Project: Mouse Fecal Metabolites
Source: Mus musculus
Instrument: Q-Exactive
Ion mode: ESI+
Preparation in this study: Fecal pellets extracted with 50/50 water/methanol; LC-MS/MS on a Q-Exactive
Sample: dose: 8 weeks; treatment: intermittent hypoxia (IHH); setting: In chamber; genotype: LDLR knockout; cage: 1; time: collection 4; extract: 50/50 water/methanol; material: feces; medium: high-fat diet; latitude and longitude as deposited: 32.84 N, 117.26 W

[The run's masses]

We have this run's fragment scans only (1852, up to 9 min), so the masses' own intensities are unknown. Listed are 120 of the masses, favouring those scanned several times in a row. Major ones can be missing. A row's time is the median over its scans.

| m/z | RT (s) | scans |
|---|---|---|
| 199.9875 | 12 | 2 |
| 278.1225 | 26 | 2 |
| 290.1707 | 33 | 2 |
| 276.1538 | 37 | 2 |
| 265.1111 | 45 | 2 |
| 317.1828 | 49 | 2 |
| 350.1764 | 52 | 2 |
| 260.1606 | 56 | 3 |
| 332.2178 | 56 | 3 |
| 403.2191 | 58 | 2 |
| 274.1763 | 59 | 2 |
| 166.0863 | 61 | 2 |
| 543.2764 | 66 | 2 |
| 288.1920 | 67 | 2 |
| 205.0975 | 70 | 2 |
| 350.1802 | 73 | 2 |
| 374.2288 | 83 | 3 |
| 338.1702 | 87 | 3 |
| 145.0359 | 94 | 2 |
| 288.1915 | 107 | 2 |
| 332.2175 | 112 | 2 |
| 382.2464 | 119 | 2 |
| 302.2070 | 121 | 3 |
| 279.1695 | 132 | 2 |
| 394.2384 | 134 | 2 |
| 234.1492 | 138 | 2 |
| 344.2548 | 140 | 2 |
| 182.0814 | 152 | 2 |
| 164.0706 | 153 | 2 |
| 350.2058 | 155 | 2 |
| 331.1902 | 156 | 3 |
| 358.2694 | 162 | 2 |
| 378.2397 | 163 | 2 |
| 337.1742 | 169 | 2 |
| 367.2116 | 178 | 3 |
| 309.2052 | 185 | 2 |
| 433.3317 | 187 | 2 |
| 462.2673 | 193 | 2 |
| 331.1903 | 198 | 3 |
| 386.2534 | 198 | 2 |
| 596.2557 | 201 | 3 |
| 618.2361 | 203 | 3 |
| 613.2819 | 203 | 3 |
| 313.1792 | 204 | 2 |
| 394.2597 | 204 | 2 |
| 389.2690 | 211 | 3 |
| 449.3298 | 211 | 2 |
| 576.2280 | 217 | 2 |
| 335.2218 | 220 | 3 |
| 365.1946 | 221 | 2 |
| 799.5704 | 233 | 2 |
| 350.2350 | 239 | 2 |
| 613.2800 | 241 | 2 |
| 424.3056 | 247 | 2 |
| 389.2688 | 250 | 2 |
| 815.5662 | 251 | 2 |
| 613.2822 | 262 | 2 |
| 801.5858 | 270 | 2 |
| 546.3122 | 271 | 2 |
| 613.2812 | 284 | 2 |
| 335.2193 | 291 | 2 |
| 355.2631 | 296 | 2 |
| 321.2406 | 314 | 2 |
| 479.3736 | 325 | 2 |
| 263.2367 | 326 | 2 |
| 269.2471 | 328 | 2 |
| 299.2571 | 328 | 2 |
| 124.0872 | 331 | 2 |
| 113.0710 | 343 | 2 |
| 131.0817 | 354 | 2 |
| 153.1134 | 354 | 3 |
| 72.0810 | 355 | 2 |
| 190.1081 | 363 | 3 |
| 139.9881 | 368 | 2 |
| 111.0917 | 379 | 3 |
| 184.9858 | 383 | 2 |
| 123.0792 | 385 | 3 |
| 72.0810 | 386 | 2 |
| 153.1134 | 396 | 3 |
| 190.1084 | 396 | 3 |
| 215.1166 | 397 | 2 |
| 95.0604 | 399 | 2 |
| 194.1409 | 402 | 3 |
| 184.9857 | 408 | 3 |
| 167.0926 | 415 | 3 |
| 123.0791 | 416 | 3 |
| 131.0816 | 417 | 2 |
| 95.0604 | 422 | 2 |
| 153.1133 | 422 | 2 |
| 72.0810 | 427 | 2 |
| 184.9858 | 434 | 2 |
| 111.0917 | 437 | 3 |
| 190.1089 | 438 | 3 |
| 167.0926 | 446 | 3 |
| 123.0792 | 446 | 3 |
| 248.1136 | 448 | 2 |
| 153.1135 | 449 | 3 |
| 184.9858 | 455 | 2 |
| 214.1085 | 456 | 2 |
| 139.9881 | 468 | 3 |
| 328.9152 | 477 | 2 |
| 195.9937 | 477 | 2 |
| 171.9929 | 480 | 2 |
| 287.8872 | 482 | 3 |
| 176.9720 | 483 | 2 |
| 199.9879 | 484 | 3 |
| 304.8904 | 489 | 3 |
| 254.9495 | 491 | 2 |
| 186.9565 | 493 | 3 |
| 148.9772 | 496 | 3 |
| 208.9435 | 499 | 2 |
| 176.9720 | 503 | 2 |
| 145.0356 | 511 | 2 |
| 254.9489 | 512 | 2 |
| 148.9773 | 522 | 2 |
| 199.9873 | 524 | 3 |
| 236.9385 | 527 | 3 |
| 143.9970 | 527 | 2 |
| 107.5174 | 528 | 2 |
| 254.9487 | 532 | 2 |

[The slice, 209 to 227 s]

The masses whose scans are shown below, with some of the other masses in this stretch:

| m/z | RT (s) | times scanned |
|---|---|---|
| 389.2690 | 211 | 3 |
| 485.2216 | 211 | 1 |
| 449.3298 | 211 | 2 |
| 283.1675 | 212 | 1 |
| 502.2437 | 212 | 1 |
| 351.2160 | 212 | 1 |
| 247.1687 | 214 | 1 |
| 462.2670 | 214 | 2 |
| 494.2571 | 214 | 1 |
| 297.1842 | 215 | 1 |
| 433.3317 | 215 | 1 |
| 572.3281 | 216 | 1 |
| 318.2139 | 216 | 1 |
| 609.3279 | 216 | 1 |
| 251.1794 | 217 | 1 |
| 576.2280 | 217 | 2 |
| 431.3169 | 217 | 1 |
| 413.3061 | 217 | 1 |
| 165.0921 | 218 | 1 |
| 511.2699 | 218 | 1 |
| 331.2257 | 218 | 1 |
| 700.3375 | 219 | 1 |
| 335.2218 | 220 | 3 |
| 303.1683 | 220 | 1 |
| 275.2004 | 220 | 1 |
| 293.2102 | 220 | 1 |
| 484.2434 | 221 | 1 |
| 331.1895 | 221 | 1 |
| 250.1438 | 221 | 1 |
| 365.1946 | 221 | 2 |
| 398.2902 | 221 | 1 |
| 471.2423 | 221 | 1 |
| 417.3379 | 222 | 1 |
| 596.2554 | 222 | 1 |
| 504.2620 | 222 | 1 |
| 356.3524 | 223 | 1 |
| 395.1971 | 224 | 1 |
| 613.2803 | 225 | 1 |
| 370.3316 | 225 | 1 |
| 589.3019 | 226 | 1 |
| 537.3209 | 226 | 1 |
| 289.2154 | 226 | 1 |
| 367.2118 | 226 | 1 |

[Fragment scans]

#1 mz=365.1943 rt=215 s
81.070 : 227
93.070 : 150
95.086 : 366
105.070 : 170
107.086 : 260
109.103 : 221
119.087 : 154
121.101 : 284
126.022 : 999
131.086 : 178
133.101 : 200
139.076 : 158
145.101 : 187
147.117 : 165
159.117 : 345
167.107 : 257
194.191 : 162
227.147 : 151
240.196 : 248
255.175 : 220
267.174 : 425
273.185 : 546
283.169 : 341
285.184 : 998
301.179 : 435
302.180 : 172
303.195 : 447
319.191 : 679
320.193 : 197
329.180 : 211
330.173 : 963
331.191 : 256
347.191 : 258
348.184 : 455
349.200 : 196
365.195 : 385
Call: Tentative composition C20H29O6+. Estimated probability 0.58.
Assigned peaks: 81.070: C6H9+ | 93.070: C7H9+ | 95.086: C7H11+ | 105.070: C8H9+ | 107.086: C8H11+ | 121.101: C9H13+ | 131.086: C10H11+ | 133.101: C10H13+ | 139.076: C8H11O2+ | 145.101: C11H13+ | 147.117: C11H15+ | 159.117: C12H15+ | 167.107: C10H15O2+ (C10H14O4 lost) | 255.175: C18H23O+ (C2H6O5 lost) | 267.174: C19H23O+ | 273.185: C18H25O2+ (C2H4O4 lost) | 283.169: C19H23O2+ | 285.184: C19H25O2+ (CH4O4 lost) | 301.179: C19H25O3+ (CH2O2 + H2O lost) | 303.195: C19H27O3+ (CH2O3 lost) | 319.191: C19H27O4+ (CH2O2 lost) | 365.195: C20H29O6+ (precursor)

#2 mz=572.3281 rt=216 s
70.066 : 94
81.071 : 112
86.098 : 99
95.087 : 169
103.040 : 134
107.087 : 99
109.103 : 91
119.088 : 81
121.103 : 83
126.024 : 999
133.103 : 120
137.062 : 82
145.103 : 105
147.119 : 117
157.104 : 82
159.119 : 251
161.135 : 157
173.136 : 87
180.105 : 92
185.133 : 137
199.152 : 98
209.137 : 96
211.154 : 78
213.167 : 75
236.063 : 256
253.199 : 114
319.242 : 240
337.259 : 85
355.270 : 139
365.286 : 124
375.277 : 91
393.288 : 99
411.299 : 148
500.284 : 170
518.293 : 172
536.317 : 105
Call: C29H50NO8S+; most likely C29H49NO8S as [M+H]+. No structure assigned.

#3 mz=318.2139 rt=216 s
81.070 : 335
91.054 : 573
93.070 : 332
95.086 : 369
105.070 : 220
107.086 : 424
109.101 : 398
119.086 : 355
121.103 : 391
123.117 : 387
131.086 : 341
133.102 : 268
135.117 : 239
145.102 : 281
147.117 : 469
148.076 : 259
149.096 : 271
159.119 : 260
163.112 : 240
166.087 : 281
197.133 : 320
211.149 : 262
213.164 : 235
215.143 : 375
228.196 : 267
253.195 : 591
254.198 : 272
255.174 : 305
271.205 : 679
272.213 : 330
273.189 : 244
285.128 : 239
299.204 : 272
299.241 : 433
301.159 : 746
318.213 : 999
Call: Ion formula C20H29O3+; adduct and structure open. The selected precursor is its M+1 isotope peak. Estimated probability 0.93.

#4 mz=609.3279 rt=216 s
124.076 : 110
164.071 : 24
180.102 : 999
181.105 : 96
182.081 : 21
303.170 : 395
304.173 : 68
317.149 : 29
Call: Tentative composition C33H45N4O7+. Estimated probability 0.87.
Assigned peaks: 124.076: C7H10NO+ | 180.102: C10H14NO2+ | 303.170: C17H23N2O3+

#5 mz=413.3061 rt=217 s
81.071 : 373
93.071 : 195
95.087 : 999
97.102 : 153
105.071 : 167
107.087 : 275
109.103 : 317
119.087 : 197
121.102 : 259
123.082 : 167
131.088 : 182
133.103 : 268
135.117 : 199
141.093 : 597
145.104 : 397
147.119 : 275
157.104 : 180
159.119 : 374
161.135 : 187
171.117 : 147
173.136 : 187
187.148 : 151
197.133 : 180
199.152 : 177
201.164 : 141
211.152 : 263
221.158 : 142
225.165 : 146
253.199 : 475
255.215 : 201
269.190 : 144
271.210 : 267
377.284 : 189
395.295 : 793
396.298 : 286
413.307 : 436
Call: Ion formula C27H41O3+; adduct and structure open. A better scan would help confirm this. Much of the strong signal is not assigned to this ion.

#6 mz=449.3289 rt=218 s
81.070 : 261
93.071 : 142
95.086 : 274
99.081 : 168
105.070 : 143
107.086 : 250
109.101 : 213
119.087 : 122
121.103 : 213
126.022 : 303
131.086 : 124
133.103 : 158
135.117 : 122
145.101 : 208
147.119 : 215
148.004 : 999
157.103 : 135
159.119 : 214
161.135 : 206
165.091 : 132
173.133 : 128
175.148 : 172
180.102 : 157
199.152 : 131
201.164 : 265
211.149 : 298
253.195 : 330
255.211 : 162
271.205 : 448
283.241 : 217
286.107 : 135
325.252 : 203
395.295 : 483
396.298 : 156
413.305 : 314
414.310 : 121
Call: Tentative composition C27H45O5+. Estimated probability 0.72.
Assigned peaks: 81.070: C6H9+ | 93.071: C7H9+ | 95.086: C7H11+ | 99.081: C6H11O+ | 105.070: C8H9+ | 107.086: C8H11+ | 109.101: C8H13+ | 131.086: C10H11+ | 135.117: C10H15+ | 145.101: C11H13+ | 165.091: C10H13O2+ | 173.133: C13H17+ | 175.148: C13H19+ | 201.164: C15H21+ | 211.149: C16H19+ | 255.211: C19H27+ (C8H18O5 lost) | 271.205: C19H27O+ (C8H18O4 lost) | 283.241: C21H31+ (C6H14O5 lost) | 395.295: C27H39O2+ (3 H2O lost) | 413.305: C27H41O3+ (2 H2O lost)

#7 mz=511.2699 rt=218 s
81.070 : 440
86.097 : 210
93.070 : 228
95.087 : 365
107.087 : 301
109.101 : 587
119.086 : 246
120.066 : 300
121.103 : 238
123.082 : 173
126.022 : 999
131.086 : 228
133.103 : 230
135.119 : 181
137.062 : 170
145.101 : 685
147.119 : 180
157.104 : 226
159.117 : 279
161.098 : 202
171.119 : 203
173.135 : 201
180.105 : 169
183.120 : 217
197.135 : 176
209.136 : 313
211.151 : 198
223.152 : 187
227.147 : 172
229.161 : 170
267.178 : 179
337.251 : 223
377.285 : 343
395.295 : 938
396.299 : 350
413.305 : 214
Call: Low-mass fragments fit 159.117 C12H15+, 145.101 C11H13+, 131.086 C10H11+, 120.066 C4H10NO3+, 119.086 C9H11+, 109.101 C8H13+, 95.087 C7H11+, 93.070 C7H9+, 86.097 C5H12N+, 81.070 C6H9+.

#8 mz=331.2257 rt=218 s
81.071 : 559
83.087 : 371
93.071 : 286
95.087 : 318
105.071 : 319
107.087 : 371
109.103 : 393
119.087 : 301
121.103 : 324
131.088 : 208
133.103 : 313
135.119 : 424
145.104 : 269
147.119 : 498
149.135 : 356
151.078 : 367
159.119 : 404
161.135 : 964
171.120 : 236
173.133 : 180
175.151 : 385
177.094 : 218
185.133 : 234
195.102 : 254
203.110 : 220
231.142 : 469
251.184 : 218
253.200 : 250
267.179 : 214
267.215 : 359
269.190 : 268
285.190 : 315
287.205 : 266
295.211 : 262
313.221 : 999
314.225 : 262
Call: Low-mass fragments fit 173.133 C13H17+, 83.087 C6H11+, 81.071 C6H9+.

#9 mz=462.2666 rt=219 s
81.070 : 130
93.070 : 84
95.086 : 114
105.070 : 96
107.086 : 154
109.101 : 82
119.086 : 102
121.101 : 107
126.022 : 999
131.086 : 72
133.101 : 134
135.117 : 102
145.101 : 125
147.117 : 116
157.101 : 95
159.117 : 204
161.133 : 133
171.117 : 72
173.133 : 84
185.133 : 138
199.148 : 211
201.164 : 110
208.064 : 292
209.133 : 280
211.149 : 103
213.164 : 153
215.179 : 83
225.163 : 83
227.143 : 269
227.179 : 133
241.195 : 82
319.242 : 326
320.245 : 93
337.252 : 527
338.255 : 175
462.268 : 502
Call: Tentative composition C26H40NO4S+. Estimated probability 0.64.
Assigned peaks: 81.070: C6H9+ | 93.070: C7H9+ | 95.086: C7H11+ | 105.070: C8H9+ | 107.086: C8H11+ | 109.101: C8H13+ | 119.086: C9H11+ | 121.101: C9H13+ | 126.022: C2H8NO3S+ | 131.086: C10H11+ | 133.101: C10H13+ | 135.117: C10H15+ | 145.101: C11H13+ | 147.117: C11H15+ | 157.101: C12H13+ | 159.117: C12H15+ | 161.133: C12H17+ | 171.117: C13H15+ | 173.133: C13H17+ | 185.133: C14H17+ | 199.148: C15H19+ | 201.164: C15H21+ | 208.064: C7H14NO4S+ | 209.133: C16H17+ | 211.149: C16H19+ | 213.164: C16H21+ | 215.179: C16H23+ | 225.163: C17H21+ | 227.143: C16H19O+ | 227.179: C17H23+ | 241.195: C18H25+ | 319.242: C24H31+ | 337.252: C24H33O+ (C2H7NO3S lost) | 462.268: C26H40NO4S+ (precursor)

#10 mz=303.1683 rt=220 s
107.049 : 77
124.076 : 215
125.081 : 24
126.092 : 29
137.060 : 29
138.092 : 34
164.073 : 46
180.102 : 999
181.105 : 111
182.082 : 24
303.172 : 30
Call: C17H23N2O3+; most likely C17H22N2O3 as [M+H]+. No structure assigned. Estimated probability 0.72.
Assigned peaks: 107.049: C7H7O+ (C10H16N2O2 lost) | 124.076: C7H10NO+ (C10H13NO2 lost) | 180.102: C10H14NO2+ (C7H9NO lost) | 303.172: C17H23N2O3+ (precursor)

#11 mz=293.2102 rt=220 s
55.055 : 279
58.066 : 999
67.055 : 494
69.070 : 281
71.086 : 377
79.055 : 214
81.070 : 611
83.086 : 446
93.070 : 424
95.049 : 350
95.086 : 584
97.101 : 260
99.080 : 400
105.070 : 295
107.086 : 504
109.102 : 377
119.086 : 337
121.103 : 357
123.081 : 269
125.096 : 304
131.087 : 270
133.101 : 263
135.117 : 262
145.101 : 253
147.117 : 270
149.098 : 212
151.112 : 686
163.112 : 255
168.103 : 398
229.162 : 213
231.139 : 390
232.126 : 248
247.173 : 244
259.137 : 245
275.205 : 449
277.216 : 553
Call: Low-mass fragments fit 147.117 C11H15+, 145.101 C11H13+, 135.117 C10H15+, 133.101 C10H13+, 119.086 C9H11+, 109.102 C8H13+, 107.086 C8H11+, 105.070 C8H9+, 97.101 C7H13+, 95.086 C7H11+, 93.070 C7H9+, 83.086 C6H11+, 81.070 C6H9+, 79.055 C6H7+, 71.086 C5H11+, 69.070 C5H9+, 67.055 C5H7+, 58.066 C3H8N+, 55.055 C4H7+.

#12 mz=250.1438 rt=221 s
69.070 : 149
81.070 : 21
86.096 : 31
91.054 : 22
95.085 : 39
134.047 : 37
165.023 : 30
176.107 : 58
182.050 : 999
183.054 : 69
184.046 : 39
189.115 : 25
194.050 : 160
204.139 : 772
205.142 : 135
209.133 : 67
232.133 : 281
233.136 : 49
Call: Ion formula C14H20NO3+; adduct and structure open.

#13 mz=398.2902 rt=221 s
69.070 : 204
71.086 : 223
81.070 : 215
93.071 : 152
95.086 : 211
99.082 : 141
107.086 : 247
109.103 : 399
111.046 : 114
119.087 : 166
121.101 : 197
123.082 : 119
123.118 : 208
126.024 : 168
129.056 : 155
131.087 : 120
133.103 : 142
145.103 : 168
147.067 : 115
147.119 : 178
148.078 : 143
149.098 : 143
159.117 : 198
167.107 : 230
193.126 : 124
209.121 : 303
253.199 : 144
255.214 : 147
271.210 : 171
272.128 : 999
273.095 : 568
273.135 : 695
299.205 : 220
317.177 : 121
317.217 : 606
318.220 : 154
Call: Tentative composition C22H40NO5+. A better scan would help confirm this.

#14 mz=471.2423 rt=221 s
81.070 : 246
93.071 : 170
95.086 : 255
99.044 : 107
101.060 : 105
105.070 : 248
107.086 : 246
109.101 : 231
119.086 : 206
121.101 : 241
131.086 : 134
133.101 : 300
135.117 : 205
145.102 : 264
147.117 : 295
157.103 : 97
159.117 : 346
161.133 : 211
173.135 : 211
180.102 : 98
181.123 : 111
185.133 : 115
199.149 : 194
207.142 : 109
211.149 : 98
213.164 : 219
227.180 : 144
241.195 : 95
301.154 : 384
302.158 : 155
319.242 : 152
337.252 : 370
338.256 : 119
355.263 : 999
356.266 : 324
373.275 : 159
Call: Tentative composition C24H39O7S+. Estimated probability 0.74. Likely class: Steroids and steroid derivatives.
Assigned peaks: 81.070: C6H9+ | 93.071: C7H9+ | 95.086: C7H11+ | 99.044: C5H7O2+ | 101.060: C5H9O2+ | 105.070: C8H9+ | 107.086: C8H11+ | 109.101: C8H13+ | 119.086: C9H11+ | 121.101: C9H13+ | 131.086: C10H11+ | 133.101: C10H13+ | 135.117: C10H15+ | 145.102: C11H13+ | 147.117: C11H15+ | 159.117: C12H15+ | 161.133: C12H17+ | 173.135: C10H21S+ | 181.123: C11H17O2+ | 185.133: C14H17+ | 199.149: C15H19+ | 207.142: C10H23O2S+ | 211.149: C16H19+ | 213.164: C16H21+ | 227.180: C17H23+ | 241.195: C18H25+ | 373.275: C24H37O3+ (H2O4S lost)

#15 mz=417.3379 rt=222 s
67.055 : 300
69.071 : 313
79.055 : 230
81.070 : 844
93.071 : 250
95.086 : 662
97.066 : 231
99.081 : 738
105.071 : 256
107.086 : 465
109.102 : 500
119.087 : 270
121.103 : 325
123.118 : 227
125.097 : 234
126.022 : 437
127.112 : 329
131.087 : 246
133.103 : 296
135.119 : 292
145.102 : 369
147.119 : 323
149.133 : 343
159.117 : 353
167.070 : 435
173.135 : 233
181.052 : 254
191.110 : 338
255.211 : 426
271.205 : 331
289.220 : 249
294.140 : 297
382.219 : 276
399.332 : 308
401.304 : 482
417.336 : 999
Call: C27H45O3+; most likely C27H44O3 as [M+H]+. No structure assigned. Estimated probability 0.71.
Assigned peaks: 67.055: C5H7+ | 69.071: C5H9+ | 79.055: C6H7+ | 81.070: C6H9+ | 93.071: C7H9+ | 95.086: C7H11+ | 97.066: C6H9O+ | 99.081: C6H11O+ | 105.071: C8H9+ | 107.086: C8H11+ | 109.102: C8H13+ | 127.112: C8H15O+ | 145.102: C11H13+ | 149.133: C11H17+ | 159.117: C12H15+ | 167.070: C9H11O3+ | 255.211: C19H27+ (C8H18O3 lost) | 271.205: C19H27O+ (C8H18O2 lost) | 401.304: C26H41O3+ (CH4 lost) | 417.336: C27H45O3+ (precursor)

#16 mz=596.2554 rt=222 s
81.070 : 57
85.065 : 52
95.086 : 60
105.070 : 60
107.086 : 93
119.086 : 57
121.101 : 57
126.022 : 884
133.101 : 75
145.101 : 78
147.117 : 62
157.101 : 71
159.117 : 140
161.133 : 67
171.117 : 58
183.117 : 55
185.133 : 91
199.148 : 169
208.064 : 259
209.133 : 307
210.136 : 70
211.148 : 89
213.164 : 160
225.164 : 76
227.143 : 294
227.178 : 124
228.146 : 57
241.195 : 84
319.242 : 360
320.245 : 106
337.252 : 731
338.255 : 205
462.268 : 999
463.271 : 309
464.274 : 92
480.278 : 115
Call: [M+H]+ of C26H45NO10S2; a weak lead is 3-Sulfocholyltaurine, CC(CCC(=O)NCCS(=O)(=O)O)C1CCC2C3C(O)CC4CC(OS(=O)(=O)O)CCC4(C)C3CC(O)C12C or something close to it. Estimated probability 0.52.
Assigned peaks: 81.070: C6H9+ | 85.065: C5H9O+ | 95.086: C7H11+ | 105.070: C8H9+ | 107.086: C8H11+ | 119.086: C9H11+ | 121.101: C9H13+ | 126.022: C2H8NO3S+ | 133.101: C10H13+ | 145.101: C11H13+ | 147.117: C11H15+ | 157.101: C12H13+ | 159.117: C12H15+ | 161.133: C12H17+ | 171.117: C13H15+ | 183.117: C14H15+ | 185.133: C14H17+ | 199.148: C15H19+ | 208.064: C7H14NO4S+ | 209.133: C16H17+ | 211.148: C16H19+ | 213.164: C16H21+ | 225.164: C17H21+ | 227.143: C16H19O+ | 227.178: C17H23+ | 241.195: C18H25+ | 319.242: C24H31+ | 337.252: C24H33O+ | 462.268: C22H40NO9+ (C4H6OS2 lost) | 480.278: C22H42NO10+ (C4H4S2 lost)
Structure candidates for C26H45NO10S2 [M+H]+, most likely first: 3-Sulfocholyltaurine, CC(CCC(=O)NCCS(=O)(=O)O)C1CCC2C3C(O)CC4CC(OS(=O)(=O)O)CCC4(C)C3CC(O)C12C: 40% | CC(CCC(=O)NCCS(=O)(=O)O)C1CCC2C3C(OS(=O)(=O)O)CC4CC(O)CCC4(C)C3CC(O)C12C: 13% | CC(CCC(=O)NCCS(=O)(=O)O)C1CCC2C3C(OS(=O)(=O)O)C(O)C4CC(O)CCC4(C)C3CCC12C: 6% | something else: 41%

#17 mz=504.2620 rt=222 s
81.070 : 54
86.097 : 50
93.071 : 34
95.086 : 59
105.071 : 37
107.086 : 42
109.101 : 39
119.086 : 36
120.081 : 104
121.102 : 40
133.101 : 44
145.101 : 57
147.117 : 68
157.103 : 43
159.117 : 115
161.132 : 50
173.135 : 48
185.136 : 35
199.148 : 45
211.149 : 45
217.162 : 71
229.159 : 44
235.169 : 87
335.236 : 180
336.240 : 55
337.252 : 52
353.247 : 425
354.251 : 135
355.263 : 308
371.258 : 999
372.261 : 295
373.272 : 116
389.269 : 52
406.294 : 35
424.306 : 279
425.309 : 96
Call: Ion formula C24H42NO8S+; adduct and structure open. A better scan would help confirm this.

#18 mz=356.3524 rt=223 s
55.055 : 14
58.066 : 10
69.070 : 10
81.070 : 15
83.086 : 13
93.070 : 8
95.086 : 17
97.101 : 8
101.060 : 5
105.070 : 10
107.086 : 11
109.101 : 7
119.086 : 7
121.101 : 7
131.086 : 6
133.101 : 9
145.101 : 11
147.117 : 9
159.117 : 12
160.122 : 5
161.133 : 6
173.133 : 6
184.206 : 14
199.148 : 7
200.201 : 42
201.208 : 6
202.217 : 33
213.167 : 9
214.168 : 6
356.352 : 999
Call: Tentative composition C22H46NO2+. Estimated probability 0.71.
Assigned peaks: 55.055: C4H7+ | 58.066: C3H8N+ | 69.070: C5H9+ | 81.070: C6H9+ | 83.086: C6H11+ | 93.070: C7H9+ | 95.086: C7H11+ | 97.101: C7H13+ | 101.060: C5H9O2+ | 105.070: C8H9+ | 107.086: C8H11+ | 109.101: C8H13+ | 119.086: C9H11+ | 121.101: C9H13+ | 133.101: C10H13+ | 147.117: C11H15+ | 161.133: C12H17+ | 184.206: C12H26N+ (C10H20O2 lost) | 200.201: C12H26NO+ (C10H20O lost) | 202.217: C12H28NO+ (C10H18O lost) | 356.352: C22H46NO2+ (precursor)

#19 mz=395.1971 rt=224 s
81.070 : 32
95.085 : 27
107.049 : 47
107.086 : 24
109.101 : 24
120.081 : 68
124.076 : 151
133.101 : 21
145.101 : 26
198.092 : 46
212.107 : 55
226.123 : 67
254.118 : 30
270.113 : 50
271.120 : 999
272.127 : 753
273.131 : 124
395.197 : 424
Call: Tentative composition C23H27N2O4+. Estimated probability 0.59.
Assigned peaks: 107.049: C7H7O+ | 120.081: C8H10N+ | 124.076: C7H10NO+ | 198.092: C13H12NO+ (C10H15NO3 lost) | 212.107: C14H14NO+ (C9H13NO3 lost) | 226.123: C15H16NO+ (C8H11NO3 lost) | 270.113: C16H16NO3+ (C7H11NO lost) | 271.120: C16H17NO3+• | 272.127: C16H18NO3+ (C7H9NO lost) | 395.197: C23H27N2O4+ (precursor)

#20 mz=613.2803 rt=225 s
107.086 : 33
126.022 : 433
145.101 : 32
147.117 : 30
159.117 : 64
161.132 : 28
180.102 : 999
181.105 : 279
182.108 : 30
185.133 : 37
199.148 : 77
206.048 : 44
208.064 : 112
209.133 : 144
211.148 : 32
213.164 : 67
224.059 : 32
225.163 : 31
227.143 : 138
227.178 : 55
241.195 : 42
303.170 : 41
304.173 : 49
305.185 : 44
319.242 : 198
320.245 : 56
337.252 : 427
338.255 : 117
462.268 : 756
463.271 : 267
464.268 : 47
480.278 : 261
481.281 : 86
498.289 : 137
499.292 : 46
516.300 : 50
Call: Appears at about the same time as scan 16, and the two masses fit one molecule, C26H45NO10S2, as [M+H]+ there and [M+NH4]+ here. [M+NH4]+ of C26H45NO10S2; a weak lead is 3-Sulfocholyltaurine, CC(CCC(=O)NCCS(=O)(=O)O)C1CCC2C3C(O)CC4CC(OS(=O)(=O)O)CCC4(C)C3CC(O)C12C or something close to it. Estimated probability 0.52. Likely class: Steroids and steroid derivatives.
Assigned peaks: 126.022: C2H8NO3S+ | 159.117: C12H15+ | 180.102: C10H14NO2+ | 199.148: C15H19+ | 206.048: C7H12NO4S+ | 208.064: C7H14NO4S+ | 213.164: C16H21+ | 227.143: C16H19O+ | 227.178: C17H23+ | 241.195: C18H25+ | 303.170: C17H23N2O3+ | 304.173: C18H26NOS+ | 305.185: C17H25N2O3+ | 462.268: C22H40NO9+ (C4H9NOS2 lost) | 464.268: C22H42NO7S+ (C4H7NO3S lost) | 480.278: C22H42NO10+ (C4H7NS2 lost) | 498.289: C23H48NO6S2+ (C3HNO4 lost) | 516.300: C26H46NO7S+ (H3NO3S lost)
Structure candidates for C26H45NO10S2 [M+NH4]+, most likely first: 3-Sulfocholyltaurine, CC(CCC(=O)NCCS(=O)(=O)O)C1CCC2C3C(O)CC4CC(OS(=O)(=O)O)CCC4(C)C3CC(O)C12C: 27% | CC(CCC(=O)NCCS(=O)(=O)O)C1CCC2C3C(OS(=O)(=O)O)CC4CC(O)CCC4(C)C3CC(O)C12C: 14% | CC(CCC(=O)NCCS(=O)(=O)O)C1CCC2C3C(O)CC4CC(O)CCC4(C)C3CC(OS(=O)(=O)O)C12C (in silico): 3% | something else: 56%

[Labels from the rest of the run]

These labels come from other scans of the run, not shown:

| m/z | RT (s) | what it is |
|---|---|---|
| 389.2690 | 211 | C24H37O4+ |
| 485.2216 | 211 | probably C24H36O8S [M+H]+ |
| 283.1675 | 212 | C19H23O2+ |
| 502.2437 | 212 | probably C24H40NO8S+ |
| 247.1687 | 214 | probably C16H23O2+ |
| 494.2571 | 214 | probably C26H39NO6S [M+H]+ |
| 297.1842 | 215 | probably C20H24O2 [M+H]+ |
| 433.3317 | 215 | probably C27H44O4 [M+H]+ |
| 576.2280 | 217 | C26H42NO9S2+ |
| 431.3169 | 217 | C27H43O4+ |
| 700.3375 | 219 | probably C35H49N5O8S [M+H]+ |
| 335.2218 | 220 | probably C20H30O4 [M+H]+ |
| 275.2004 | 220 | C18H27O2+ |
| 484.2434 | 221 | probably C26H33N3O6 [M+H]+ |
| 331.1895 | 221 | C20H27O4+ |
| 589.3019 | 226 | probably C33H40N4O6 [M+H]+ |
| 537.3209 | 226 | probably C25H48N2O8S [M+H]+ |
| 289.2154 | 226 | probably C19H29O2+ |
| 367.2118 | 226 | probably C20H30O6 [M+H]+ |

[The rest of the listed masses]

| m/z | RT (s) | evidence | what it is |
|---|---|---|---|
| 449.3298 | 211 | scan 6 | tentatively C27H45O5+ |
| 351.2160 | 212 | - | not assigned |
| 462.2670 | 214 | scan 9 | tentatively C26H40NO4S+ |
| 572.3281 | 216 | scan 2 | probably C29H49NO8S [M+H]+ |
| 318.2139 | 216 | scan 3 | perhaps an isotope peak of C20H29O3+ |
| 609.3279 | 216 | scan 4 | tentatively C33H45N4O7+ |
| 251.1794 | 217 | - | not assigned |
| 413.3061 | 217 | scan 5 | probably C27H41O3+ (the spectrum may be mixed) |
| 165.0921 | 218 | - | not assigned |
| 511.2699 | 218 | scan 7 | not assigned |
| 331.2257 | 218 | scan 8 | not assigned |
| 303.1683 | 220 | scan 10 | probably C17H22N2O3 [M+H]+ |
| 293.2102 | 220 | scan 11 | not assigned |
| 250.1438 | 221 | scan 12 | probably C14H20NO3+ |
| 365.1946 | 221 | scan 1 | tentatively C20H29O6+ |
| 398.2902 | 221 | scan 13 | tentatively C22H40NO5+ |
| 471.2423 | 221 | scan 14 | tentatively C24H39O7S+ |
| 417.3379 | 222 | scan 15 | probably C27H44O3 [M+H]+ |
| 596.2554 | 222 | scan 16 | tentatively 3-Sulfocholyltaurine or an isomer, C26H45NO10S2 [M+H]+ |
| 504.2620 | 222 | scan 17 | probably C24H42NO8S+ |
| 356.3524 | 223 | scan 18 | tentatively C22H46NO2+ |
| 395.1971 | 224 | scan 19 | tentatively C23H27N2O4+ |
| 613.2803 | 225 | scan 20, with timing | probably [M+NH4]+ of the molecule that gives 596.2554 (tentatively 3-Sulfocholyltaurine or an isomer) |
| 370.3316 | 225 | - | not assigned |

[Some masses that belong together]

- At 222 s, 2 masses probably come from one molecule, tentatively 3-Sulfocholyltaurine or an isomer (C26H45NO10S2): 596.2554 [M+H]+ and 613.2803 [M+NH4]+.